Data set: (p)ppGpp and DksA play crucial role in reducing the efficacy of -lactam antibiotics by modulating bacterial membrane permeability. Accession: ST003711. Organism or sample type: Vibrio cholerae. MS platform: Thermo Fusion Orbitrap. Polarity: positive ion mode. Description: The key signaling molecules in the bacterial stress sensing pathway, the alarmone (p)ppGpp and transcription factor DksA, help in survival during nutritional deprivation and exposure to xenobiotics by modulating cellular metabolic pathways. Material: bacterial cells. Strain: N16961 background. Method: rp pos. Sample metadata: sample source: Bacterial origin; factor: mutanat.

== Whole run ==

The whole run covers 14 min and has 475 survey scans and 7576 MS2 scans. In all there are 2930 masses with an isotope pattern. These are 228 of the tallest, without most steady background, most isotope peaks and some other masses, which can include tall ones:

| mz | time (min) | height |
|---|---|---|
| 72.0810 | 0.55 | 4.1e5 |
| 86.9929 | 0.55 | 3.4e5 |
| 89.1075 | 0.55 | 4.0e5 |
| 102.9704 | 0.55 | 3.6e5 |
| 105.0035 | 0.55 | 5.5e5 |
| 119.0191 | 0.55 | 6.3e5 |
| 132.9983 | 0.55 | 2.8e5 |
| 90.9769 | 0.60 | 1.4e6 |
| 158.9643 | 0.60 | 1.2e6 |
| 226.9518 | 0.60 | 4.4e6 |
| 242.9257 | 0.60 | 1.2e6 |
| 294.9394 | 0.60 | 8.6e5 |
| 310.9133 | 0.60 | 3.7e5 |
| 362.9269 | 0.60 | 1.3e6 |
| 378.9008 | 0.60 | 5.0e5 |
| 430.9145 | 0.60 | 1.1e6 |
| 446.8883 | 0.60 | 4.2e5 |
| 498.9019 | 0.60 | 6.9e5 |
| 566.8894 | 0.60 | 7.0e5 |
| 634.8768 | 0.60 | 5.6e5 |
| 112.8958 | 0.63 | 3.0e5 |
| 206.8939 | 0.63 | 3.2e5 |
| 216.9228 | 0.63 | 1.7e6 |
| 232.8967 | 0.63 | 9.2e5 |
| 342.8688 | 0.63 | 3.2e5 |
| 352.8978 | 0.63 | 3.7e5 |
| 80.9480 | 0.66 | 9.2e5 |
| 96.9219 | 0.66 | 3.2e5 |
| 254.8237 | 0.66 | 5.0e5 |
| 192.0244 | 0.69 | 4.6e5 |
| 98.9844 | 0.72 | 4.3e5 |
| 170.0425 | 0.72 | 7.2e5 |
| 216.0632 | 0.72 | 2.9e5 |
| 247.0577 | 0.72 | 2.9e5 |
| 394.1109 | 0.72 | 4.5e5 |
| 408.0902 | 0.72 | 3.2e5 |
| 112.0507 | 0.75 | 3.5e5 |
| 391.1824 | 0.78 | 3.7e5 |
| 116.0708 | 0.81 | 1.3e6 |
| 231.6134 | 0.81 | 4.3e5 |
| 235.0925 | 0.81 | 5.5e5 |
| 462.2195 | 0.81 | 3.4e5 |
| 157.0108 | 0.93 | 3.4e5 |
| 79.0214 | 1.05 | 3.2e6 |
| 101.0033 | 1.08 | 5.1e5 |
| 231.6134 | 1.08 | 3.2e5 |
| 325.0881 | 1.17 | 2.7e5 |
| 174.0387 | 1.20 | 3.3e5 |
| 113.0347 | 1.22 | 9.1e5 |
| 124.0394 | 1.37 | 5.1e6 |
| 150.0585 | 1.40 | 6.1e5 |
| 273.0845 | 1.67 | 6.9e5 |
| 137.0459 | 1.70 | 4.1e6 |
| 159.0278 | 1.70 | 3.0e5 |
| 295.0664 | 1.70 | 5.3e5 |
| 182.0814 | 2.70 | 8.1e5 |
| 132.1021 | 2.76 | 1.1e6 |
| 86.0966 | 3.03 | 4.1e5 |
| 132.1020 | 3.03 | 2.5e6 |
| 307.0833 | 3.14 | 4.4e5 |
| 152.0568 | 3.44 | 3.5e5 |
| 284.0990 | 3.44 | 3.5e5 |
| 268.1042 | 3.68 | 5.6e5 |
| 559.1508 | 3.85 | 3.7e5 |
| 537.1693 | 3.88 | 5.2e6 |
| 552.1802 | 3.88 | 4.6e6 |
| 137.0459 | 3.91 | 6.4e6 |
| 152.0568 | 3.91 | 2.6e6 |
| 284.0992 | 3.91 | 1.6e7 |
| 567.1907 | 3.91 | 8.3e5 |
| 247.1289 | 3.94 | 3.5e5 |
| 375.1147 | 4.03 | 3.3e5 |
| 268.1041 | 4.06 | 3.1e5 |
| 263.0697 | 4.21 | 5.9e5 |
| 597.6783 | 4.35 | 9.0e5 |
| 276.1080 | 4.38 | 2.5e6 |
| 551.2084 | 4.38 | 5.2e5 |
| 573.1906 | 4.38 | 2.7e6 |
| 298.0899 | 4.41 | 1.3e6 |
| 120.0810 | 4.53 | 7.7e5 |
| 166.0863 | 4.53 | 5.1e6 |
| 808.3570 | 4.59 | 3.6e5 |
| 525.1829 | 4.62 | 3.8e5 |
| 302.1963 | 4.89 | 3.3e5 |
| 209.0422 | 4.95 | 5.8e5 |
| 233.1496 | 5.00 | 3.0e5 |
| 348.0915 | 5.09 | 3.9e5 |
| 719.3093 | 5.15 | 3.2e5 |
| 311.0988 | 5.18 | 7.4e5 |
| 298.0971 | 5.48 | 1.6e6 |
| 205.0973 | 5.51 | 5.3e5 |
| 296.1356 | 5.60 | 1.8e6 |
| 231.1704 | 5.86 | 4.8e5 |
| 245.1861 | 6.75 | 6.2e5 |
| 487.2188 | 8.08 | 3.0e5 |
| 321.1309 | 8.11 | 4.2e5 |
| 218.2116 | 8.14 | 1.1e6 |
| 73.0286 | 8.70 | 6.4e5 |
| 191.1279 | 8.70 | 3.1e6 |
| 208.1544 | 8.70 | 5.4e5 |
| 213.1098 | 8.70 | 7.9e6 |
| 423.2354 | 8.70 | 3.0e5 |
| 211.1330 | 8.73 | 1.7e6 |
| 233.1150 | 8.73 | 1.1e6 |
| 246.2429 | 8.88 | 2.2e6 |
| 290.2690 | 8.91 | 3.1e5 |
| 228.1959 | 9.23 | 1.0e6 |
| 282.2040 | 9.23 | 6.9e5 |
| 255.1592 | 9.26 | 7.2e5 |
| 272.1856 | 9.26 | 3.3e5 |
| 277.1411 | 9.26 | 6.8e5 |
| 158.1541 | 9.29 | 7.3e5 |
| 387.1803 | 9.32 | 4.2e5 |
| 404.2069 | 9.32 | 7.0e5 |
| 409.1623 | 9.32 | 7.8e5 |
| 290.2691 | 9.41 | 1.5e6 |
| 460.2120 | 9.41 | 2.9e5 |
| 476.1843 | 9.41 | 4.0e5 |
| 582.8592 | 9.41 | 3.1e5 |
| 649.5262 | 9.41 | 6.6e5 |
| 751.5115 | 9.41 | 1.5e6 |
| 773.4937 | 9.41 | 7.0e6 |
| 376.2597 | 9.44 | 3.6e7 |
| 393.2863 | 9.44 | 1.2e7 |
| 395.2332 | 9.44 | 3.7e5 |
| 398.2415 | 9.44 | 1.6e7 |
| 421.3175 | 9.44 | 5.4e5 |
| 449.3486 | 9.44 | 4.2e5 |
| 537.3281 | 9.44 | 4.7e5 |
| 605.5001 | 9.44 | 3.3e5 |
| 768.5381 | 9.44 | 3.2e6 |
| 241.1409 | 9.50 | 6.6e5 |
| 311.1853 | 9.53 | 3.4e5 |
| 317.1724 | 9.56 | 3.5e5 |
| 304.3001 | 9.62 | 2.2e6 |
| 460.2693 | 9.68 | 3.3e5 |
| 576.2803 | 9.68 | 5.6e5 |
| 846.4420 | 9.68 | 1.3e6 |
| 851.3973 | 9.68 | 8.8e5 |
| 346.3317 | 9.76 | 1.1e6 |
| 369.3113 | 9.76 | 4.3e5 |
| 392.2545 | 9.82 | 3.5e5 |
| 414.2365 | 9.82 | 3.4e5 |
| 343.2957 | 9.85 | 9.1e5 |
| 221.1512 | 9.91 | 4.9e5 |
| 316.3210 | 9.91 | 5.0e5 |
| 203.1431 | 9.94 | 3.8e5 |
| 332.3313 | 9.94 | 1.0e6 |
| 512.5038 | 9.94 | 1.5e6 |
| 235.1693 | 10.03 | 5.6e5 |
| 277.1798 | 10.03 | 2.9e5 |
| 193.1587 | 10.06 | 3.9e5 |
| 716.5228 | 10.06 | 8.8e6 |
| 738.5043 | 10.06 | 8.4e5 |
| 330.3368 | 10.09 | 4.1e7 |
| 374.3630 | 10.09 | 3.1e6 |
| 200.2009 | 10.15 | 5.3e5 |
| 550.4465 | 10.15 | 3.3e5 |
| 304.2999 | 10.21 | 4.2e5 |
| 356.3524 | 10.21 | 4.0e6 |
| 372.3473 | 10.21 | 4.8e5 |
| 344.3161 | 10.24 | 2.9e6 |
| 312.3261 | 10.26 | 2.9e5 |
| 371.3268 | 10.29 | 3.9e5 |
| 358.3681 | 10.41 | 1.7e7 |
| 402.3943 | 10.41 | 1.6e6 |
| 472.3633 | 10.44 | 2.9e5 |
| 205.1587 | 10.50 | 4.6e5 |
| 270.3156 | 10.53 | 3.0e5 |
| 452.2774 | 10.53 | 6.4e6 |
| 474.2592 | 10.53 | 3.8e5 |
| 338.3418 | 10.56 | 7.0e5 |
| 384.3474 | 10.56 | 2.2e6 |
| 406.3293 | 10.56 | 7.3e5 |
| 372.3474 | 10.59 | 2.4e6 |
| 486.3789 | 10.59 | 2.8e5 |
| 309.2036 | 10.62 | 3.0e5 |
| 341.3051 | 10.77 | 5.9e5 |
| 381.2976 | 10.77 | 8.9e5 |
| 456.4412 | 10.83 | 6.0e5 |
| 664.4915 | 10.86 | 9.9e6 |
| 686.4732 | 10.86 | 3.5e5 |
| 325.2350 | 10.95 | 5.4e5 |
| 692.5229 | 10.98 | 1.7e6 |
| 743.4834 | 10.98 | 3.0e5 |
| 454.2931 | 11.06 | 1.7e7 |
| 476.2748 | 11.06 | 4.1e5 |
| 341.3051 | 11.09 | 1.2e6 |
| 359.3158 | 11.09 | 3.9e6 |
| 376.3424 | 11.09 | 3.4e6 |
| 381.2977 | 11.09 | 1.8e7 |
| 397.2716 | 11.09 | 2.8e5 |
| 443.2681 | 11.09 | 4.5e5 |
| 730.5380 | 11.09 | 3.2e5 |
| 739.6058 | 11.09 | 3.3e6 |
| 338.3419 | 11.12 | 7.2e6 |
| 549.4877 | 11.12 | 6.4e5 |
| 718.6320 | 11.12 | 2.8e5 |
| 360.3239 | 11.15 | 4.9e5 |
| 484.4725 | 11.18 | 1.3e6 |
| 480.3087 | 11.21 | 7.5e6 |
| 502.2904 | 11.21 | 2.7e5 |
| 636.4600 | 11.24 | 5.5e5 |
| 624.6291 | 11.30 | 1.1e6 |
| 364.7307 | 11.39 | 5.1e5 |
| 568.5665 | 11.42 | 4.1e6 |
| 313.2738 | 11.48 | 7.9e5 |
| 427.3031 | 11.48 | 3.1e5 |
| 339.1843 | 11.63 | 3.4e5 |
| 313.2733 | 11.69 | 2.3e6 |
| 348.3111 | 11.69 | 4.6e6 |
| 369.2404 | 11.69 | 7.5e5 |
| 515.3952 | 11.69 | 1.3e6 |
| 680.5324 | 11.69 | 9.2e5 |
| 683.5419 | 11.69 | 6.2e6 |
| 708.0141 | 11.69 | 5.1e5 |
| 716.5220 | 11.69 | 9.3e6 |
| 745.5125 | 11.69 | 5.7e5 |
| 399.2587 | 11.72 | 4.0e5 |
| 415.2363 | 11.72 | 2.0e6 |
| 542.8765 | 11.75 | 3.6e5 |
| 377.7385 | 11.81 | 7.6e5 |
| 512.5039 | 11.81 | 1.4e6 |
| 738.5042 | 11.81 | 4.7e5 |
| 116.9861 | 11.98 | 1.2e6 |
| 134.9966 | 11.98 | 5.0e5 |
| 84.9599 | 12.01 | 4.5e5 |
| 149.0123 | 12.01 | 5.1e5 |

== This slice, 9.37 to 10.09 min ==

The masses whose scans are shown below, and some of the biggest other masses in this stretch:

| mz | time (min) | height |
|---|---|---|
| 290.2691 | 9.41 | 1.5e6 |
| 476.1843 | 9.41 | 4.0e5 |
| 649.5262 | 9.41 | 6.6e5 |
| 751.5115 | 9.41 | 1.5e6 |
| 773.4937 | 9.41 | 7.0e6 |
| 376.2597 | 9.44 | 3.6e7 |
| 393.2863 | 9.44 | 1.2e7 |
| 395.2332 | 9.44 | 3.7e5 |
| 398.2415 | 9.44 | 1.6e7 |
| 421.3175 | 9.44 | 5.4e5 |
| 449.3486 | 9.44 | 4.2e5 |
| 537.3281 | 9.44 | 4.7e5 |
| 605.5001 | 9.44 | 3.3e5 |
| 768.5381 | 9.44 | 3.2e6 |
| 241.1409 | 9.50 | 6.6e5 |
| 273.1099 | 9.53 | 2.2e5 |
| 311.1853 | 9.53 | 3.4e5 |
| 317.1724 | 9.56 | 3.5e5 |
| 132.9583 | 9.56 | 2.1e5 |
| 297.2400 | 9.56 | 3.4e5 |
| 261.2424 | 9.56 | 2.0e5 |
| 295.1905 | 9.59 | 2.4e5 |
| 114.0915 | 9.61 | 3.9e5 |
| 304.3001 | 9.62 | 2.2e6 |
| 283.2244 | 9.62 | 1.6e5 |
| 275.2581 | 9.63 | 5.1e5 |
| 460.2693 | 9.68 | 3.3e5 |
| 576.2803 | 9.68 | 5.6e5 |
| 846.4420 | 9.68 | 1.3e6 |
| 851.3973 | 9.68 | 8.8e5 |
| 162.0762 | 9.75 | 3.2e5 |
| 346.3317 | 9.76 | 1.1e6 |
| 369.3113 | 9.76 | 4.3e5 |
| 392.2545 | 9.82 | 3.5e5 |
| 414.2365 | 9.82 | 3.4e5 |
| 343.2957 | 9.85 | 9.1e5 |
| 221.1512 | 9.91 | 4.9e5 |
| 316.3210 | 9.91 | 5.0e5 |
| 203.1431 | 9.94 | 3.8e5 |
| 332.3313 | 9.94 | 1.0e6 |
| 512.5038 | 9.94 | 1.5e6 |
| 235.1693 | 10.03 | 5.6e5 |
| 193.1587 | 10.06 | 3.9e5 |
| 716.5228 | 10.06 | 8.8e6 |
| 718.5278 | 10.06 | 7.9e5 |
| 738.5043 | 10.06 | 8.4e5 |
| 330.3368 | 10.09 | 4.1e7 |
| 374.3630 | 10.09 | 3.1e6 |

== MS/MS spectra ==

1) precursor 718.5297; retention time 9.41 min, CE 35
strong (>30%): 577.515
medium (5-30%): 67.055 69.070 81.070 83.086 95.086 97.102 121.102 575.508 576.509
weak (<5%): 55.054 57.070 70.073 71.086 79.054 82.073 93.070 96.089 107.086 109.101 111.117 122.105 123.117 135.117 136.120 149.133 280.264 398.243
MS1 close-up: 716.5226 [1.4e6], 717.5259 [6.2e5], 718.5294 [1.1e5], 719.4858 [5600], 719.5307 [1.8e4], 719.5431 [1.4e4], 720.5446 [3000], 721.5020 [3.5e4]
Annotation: Low-mass fragments fit 121.102 C9H13+, 97.102 C7H13+, 95.086 C7H11+, 83.086 C6H11+, 81.070 C6H9+, 69.070 C5H9+, 67.055 C5H7+.

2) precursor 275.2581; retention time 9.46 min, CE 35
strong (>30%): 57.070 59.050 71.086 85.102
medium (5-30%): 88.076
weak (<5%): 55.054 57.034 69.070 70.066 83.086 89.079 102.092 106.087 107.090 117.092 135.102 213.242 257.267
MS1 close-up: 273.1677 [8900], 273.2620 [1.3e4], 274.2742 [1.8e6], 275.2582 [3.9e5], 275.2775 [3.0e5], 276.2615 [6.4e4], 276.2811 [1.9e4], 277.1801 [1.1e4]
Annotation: Likely formula C16H34O3 ([M+H]+, ion C16H35O3+).
Structure candidates for C16H34O3 [M+H]+, most likely first: 1-(1-decoxypropan-2-yloxy)propan-2-ol, CCCCCCCCCCOCC(C)OCC(C)O 0.11 | CC(C)CCCC(C)CCOCC(C)OCC(C)O (in silico) 0.08 | something else 0.81
Peak assignments: 57.070: C4H9+ | 59.050: C3H7O+ | 71.086: C5H11+ | 85.102: C6H13+ | 117.092: C6H13O2+

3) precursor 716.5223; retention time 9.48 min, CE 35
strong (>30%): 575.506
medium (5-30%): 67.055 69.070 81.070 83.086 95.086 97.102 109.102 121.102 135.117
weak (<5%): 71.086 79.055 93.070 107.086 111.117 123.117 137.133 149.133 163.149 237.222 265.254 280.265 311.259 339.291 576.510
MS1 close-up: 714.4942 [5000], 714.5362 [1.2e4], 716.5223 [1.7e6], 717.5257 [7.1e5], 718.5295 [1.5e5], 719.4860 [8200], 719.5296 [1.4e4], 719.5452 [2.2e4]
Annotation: Fragments are those of a phosphatidylethanolamine. Mass fits PE 34:2, C39H74NO8P, as [M+H]+.
Peak assignments: 67.055: C5H7+ | 69.070: C5H9+ | 81.070: C6H9+ | 83.086: C6H11+ | 95.086: C7H11+ | 97.102: C7H13+ | 109.102: C8H13+ | 121.102: C9H13+ | 135.117: C10H15+ | 575.506: C37H67O4+

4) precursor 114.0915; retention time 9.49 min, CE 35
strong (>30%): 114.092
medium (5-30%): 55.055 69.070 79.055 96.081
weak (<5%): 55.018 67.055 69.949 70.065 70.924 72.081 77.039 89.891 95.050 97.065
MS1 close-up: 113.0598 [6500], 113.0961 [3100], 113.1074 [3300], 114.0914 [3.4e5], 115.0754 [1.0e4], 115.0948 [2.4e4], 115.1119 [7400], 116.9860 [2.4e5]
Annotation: The ion is C6H12NO+.
Peak assignments: 55.018: C3H3O+ (loss of C3H9N) | 55.055: C4H7+ (loss of C2H5NO) | 67.055: C5H7+ (loss of CH5NO) | 69.070: C5H9+ (loss of CH3NO) | 70.065: C4H8N+ (loss of C2H4O) | 72.081: C4H10N+ (loss of C2H2O) | 79.055: C6H7+ (loss of H2O + NH3) | 96.081: C6H10N+ (loss of H2O) | 97.065: C6H9O+ (loss of NH3) | 114.092: C6H12NO+ (precursor)

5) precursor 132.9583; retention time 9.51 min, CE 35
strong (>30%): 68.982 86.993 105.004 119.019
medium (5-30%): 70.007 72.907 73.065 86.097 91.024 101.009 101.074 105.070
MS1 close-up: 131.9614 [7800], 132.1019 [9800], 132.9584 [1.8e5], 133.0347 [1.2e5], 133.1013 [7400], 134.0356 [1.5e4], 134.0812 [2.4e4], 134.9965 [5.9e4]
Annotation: No confident match or formula. The spectrum may be mixed.

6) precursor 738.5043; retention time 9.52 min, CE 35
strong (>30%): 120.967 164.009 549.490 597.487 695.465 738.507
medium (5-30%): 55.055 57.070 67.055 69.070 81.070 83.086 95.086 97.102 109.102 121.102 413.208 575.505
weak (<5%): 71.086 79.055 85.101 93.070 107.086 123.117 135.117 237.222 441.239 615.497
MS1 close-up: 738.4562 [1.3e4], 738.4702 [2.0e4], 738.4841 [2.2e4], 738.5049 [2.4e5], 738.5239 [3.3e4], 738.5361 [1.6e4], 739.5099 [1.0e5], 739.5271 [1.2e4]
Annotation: Comes out with scan 3, and together they fit one molecule, C39H74NO8P, as [M+H]+ there and [M+Na]+ here. The ion is then C39H74NNaO8P+.
Peak assignments: 55.055: C4H7+ | 57.070: C4H9+ | 67.055: C5H7+ | 69.070: C5H9+ | 81.070: C6H9+ | 83.086: C6H11+ | 93.070: C7H9+ | 95.086: C7H11+ | 97.102: C7H13+ | 109.102: C8H13+ | 121.102: C9H13+ | 135.117: C10H15+ | 164.009: C2H8NNaO4P+ | 413.208: C19H35NaO6P+ | 597.487: C37H66NaO4+ | 695.465: C37H69NaO8P+ (loss of C2H5N) | 738.507: C39H74NNaO8P+ (precursor)

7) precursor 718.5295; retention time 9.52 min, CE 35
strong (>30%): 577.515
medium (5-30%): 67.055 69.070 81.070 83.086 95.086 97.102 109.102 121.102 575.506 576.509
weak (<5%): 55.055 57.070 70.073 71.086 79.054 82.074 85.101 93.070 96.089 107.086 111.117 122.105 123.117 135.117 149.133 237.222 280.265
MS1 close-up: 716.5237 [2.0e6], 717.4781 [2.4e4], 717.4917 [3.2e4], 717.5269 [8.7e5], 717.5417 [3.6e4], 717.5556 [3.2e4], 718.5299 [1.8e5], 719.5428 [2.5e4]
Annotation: Low-mass fragments fit 121.102 C9H13+, 109.102 C8H13+, 97.102 C7H13+, 95.086 C7H11+, 83.086 C6H11+, 81.070 C6H9+, 69.070 C5H9+, 67.055 C5H7+.

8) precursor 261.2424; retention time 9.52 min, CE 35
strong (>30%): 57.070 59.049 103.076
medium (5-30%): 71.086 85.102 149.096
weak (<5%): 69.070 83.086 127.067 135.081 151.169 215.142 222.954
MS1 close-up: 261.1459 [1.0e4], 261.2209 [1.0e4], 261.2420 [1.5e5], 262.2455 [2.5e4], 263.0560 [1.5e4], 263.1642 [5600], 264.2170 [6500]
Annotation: Likely formula C15H32O3 ([M+H]+, ion C15H33O3+). Class: Organooxygen compounds.
Structure candidates for C15H32O3 [M+H]+, most likely first: 1-[2-(2-methoxyethoxy)ethoxy]decane, CCCCCCCCCCOCCOCCOC 0.45 | something else 0.55
Peak assignments: 57.070: C4H9+ | 59.049: C3H7O+ | 71.086: C5H11+ | 85.102: C6H13+ | 103.076: C5H11O2+

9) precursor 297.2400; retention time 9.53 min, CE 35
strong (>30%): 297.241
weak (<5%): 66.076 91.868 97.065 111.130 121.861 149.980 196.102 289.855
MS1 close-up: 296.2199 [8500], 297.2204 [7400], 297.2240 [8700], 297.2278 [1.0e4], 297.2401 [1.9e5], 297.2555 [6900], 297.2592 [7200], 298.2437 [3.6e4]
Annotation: The ion is C16H34NaO3+. Another ion of the same compound would help confirm this.

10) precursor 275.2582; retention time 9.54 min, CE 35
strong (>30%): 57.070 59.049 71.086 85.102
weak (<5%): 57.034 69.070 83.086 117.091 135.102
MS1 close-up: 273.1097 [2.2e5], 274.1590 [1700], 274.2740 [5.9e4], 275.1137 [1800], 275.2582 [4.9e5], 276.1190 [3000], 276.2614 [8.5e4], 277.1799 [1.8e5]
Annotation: Likely formula C16H34O3 ([M+H]+, ion C16H35O3+).
Structure candidates for C16H34O3 [M+H]+, most likely first: 1-(1-decoxypropan-2-yloxy)propan-2-ol, CCCCCCCCCCOCC(C)OCC(C)O 0.11 | CC(C)CCCC(C)CCOCC(C)OCC(C)O (in silico) 0.08 | something else 0.81
Peak assignments: 57.070: C4H9+ | 59.049: C3H7O+ | 71.086: C5H11+ | 85.102: C6H13+

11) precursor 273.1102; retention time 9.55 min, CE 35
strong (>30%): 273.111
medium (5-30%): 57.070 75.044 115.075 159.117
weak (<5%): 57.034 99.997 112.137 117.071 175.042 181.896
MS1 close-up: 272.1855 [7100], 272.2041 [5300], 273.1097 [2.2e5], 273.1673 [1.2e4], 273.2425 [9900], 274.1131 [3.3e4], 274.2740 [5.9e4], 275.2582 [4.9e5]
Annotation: Likely formula C14H18O4 ([M+Na]+, ion C14H18NaO4+). Another ion of the same compound would help confirm this.
Peak assignments: 57.034: C3H5O+ | 57.070: C4H9+ | 75.044: C3H7O2+ | 115.075: C6H11O2+ | 117.071: C9H9+ | 159.117: C12H15+ | 273.111: C14H18NaO4+ (precursor)

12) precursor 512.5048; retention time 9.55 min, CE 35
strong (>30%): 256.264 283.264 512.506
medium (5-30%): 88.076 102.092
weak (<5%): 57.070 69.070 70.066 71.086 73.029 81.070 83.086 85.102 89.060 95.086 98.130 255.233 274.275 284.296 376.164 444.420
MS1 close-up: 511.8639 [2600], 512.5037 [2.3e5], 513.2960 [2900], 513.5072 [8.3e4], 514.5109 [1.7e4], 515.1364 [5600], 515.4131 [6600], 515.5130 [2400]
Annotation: The ion is C32H66NO3+.
Peak assignments: 57.070: C4H9+ | 70.066: C4H8N+ | 71.086: C5H11+ | 88.076: C4H10NO+ | 102.092: C5H12NO+ | 256.264: C16H34NO+ | 274.275: C16H36NO2+ | 283.264: C18H35O2+ | 512.506: C32H66NO3+ (precursor)

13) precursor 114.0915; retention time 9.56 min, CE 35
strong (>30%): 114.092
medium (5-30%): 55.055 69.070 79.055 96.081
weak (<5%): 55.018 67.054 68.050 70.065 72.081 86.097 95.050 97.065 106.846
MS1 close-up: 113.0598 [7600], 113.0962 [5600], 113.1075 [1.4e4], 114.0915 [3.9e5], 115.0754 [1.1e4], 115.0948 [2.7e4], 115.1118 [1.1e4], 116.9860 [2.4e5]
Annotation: The ion is C6H12NO+.
Peak assignments: 55.018: C3H3O+ (loss of C3H9N) | 55.055: C4H7+ (loss of C2H5NO) | 67.054: C5H7+ (loss of CH5NO) | 68.050: C4H6N+ (loss of C2H6O) | 69.070: C5H9+ (loss of CH3NO) | 70.065: C4H8N+ (loss of C2H4O) | 72.081: C4H10N+ (loss of C2H2O) | 79.055: C6H7+ (loss of H2O + NH3) | 86.097: C5H12N+ (loss of CO) | 96.081: C6H10N+ (loss of H2O) | 97.065: C6H9O+ (loss of NH3) | 114.092: C6H12NO+ (precursor)

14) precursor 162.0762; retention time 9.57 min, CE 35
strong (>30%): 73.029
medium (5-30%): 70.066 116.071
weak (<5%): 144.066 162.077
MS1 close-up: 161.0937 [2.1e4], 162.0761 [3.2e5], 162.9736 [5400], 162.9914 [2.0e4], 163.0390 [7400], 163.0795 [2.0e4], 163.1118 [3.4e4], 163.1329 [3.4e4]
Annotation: The ion is C6H12NO4+.
Peak assignments: 70.066: C4H8N+ (loss of C2H4O4) | 73.029: C3H5O2+ (loss of C3H7NO2) | 116.071: C5H10NO2+ (loss of CH2O2) | 162.077: C6H12NO4+ (precursor)

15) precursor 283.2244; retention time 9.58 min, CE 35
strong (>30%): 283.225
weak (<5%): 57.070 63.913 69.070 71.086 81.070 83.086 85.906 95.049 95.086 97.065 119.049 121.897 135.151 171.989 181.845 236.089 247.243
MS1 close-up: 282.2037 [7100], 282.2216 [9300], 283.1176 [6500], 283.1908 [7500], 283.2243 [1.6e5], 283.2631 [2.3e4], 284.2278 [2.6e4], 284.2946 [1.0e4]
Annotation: Likely formula C15H32O3 ([M+Na]+, ion C15H32NaO3+). Another ion of the same compound would help confirm this.
Peak assignments: 57.070: C4H9+ | 69.070: C5H9+ | 71.086: C5H11+ | 81.070: C6H9+ | 83.086: C6H11+ | 95.086: C7H11+ | 97.065: C6H9O+ | 283.225: C15H32NaO3+ (precursor)

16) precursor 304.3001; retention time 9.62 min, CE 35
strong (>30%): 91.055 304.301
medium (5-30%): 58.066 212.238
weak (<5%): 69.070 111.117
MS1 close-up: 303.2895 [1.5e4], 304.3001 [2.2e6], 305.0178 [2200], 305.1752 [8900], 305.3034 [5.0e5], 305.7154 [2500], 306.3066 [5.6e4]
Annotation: The ion is C21H38N+.
Peak assignments: 58.066: C3H8N+ | 91.055: C7H7+ | 212.238: C14H30N+ (loss of C7H8) | 304.301: C21H38N+ (precursor)

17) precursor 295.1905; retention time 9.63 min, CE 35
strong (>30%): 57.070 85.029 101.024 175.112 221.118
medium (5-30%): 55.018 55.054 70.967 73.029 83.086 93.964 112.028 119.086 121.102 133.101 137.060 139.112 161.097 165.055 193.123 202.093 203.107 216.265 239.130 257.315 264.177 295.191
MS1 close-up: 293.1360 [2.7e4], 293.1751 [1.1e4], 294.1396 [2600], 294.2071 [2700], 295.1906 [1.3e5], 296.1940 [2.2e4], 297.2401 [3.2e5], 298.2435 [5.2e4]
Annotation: Likely formula C17H26O4 ([M+H]+, ion C17H27O4+).
Peak assignments: 55.018: C3H3O+ | 55.054: C4H7+ | 57.070: C4H9+ | 73.029: C3H5O2+ | 83.086: C6H11+ | 85.029: C4H5O2+ | 101.024: C4H5O3+ | 119.086: C9H11+ | 121.102: C9H13+ | 133.101: C10H13+ | 137.060: C8H9O2+ | 139.112: C9H15O+ | 161.097: C11H13O+ | 165.055: C9H9O3+ | 175.112: C12H15O+ | 193.123: C12H17O2+ | 221.118: C13H17O3+ (loss of C4H10O) | 239.130: C13H19O4+ (loss of C4H8) | 295.191: C17H27O4+ (precursor)

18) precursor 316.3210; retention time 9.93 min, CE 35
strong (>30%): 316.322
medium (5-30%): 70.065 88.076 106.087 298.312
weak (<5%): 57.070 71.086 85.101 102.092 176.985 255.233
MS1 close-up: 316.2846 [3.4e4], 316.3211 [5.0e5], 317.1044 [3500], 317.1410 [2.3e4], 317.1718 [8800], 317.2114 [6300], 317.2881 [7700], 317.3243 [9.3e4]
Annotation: The ion is C19H42NO2+.
Peak assignments: 57.070: C4H9+ | 71.086: C5H11+ | 85.101: C6H13+ | 298.312: C19H40NO+ (loss of H2O) | 316.322: C19H42NO2+ (precursor)

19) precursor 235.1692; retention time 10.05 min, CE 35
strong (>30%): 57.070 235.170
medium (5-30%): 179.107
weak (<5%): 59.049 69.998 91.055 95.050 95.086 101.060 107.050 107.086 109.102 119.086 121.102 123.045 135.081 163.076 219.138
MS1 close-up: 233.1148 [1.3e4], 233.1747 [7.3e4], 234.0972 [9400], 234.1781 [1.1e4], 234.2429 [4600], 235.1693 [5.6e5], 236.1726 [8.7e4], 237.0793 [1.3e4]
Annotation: [M+H]+, C15H22O2, c1(C(C)(C)C)cc(C=O)cc(C(C)(C)C)c1O, 3,5-Ditert-butyl-4-hydroxybenzaldehyde [level 2] Ambiguous: Petasol (C=C(C)C1CC2(C)C(=CC1=O)CCC(O)C2C) fits too.
Peak assignments: 57.070: C4H9+ | 95.050: C6H7O+ | 123.045: C7H7O2+ | 163.076: C10H11O2+ (loss of C5H12) | 179.107: C11H15O2+ (loss of C4H8) | 219.138: C14H19O2+ (loss of CH4) | 235.170: C15H23O2+ (precursor)

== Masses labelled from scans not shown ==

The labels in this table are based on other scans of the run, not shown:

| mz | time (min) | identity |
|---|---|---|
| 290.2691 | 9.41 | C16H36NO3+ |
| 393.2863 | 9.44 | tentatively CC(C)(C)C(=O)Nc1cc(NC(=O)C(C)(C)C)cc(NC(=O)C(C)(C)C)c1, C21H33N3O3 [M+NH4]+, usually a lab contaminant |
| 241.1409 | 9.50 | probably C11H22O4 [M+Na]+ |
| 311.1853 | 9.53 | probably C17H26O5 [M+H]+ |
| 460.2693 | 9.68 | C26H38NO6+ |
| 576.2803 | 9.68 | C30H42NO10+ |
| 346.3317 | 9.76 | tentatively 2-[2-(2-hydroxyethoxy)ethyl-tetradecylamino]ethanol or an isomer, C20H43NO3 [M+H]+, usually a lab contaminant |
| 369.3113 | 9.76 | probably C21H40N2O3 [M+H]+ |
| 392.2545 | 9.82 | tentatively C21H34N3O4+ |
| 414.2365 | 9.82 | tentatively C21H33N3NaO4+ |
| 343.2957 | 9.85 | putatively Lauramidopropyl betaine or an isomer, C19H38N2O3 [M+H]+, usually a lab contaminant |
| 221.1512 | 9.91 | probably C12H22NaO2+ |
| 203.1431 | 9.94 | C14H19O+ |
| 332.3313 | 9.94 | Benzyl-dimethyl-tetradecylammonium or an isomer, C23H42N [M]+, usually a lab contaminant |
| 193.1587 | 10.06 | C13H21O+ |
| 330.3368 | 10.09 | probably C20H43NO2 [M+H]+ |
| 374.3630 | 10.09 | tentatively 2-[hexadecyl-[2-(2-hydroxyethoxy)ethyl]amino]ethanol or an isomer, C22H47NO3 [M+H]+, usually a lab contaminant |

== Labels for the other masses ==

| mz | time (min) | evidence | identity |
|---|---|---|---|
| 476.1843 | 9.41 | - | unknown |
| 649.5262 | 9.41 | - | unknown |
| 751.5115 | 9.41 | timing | probably [2M+H]+ of the molecule that gives 393.2863 (C21H33N3O3), usually a lab contaminant |
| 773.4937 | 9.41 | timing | probably [2M+Na]+ of the molecule that gives 393.2863 (C21H33N3O3), usually a lab contaminant |
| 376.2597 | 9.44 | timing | probably [M+H]+ of the molecule that gives 393.2863 (C21H33N3O3), usually a lab contaminant |
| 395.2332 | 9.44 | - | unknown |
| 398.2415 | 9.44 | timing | probably [M+Na]+ of the molecule that gives 393.2863 (C21H33N3O3), usually a lab contaminant |
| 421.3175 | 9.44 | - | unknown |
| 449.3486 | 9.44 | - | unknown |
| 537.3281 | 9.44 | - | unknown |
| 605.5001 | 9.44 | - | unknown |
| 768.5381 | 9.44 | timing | probably [2M+NH4]+ of the molecule that gives 393.2863 (C21H33N3O3), usually a lab contaminant |
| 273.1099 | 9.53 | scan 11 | probably C14H18O4 [M+Na]+ |
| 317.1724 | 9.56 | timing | probably [M+Na]+ of the molecule that gives 295.1905 (C17H26O4) |
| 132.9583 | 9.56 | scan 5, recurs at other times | unknown (perhaps background, or a peak's tail) |
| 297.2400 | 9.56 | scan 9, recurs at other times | probably C16H34NaO3+ (perhaps background, or a peak's tail) |
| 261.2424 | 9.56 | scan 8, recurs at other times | probably C15H32O3 [M+H]+ (perhaps background, or a peak's tail) |
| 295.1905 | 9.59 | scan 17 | probably C17H26O4 [M+H]+ |
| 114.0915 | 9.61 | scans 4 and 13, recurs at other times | C6H12NO+ (perhaps background, or a peak's tail) |
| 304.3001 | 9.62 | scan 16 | C21H38N+ |
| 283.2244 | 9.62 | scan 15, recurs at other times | probably C15H32O3 [M+Na]+ (perhaps background, or a peak's tail) |
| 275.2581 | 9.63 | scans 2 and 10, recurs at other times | probably C16H34O3 [M+H]+ (perhaps background, or a peak's tail) |
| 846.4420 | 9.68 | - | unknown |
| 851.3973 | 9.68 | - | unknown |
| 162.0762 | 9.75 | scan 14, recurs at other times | C6H12NO4+ (perhaps background, or a peak's tail) |
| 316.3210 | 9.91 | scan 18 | C19H42NO2+ |
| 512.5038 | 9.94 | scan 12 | C32H66NO3+ |
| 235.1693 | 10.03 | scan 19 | putatively 3,5-Ditert-butyl-4-hydroxybenzaldehyde or an isomer, C15H22O2 [M+H]+, usually a lab contaminant |
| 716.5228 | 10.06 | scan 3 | PE 34:2, C39H74NO8P [M+H]+ |
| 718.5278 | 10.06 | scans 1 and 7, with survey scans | probably an isotope peak of 716.5228 |
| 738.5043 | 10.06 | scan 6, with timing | probably [M+Na]+ of the molecule that gives 716.5228 (PE 34:2) |

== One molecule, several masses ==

- At 9.44 min, 6 masses probably come from one molecule, tentatively CC(C)(C)C(=O)Nc1cc(NC(=O)C(C)(C)C)cc(NC(=O)C(C)(C)C)c1 (C21H33N3O3), usually a lab contaminant: 393.2863 [M+NH4]+, 376.2597 [M+H]+, 398.2415 [M+Na]+, 751.5115 [2M+H]+, 773.4937 [2M+Na]+ and 768.5381 [2M+NH4]+.
- At 9.59 min, 2 masses probably come from one molecule, C17H26O4: 295.1905 [M+H]+ and 317.1724 [M+Na]+.
- At 10.06 min, 2 masses probably come from one molecule, PE 34:2 (C39H74NO8P): 716.5228 [M+H]+ and 738.5043 [M+Na]+.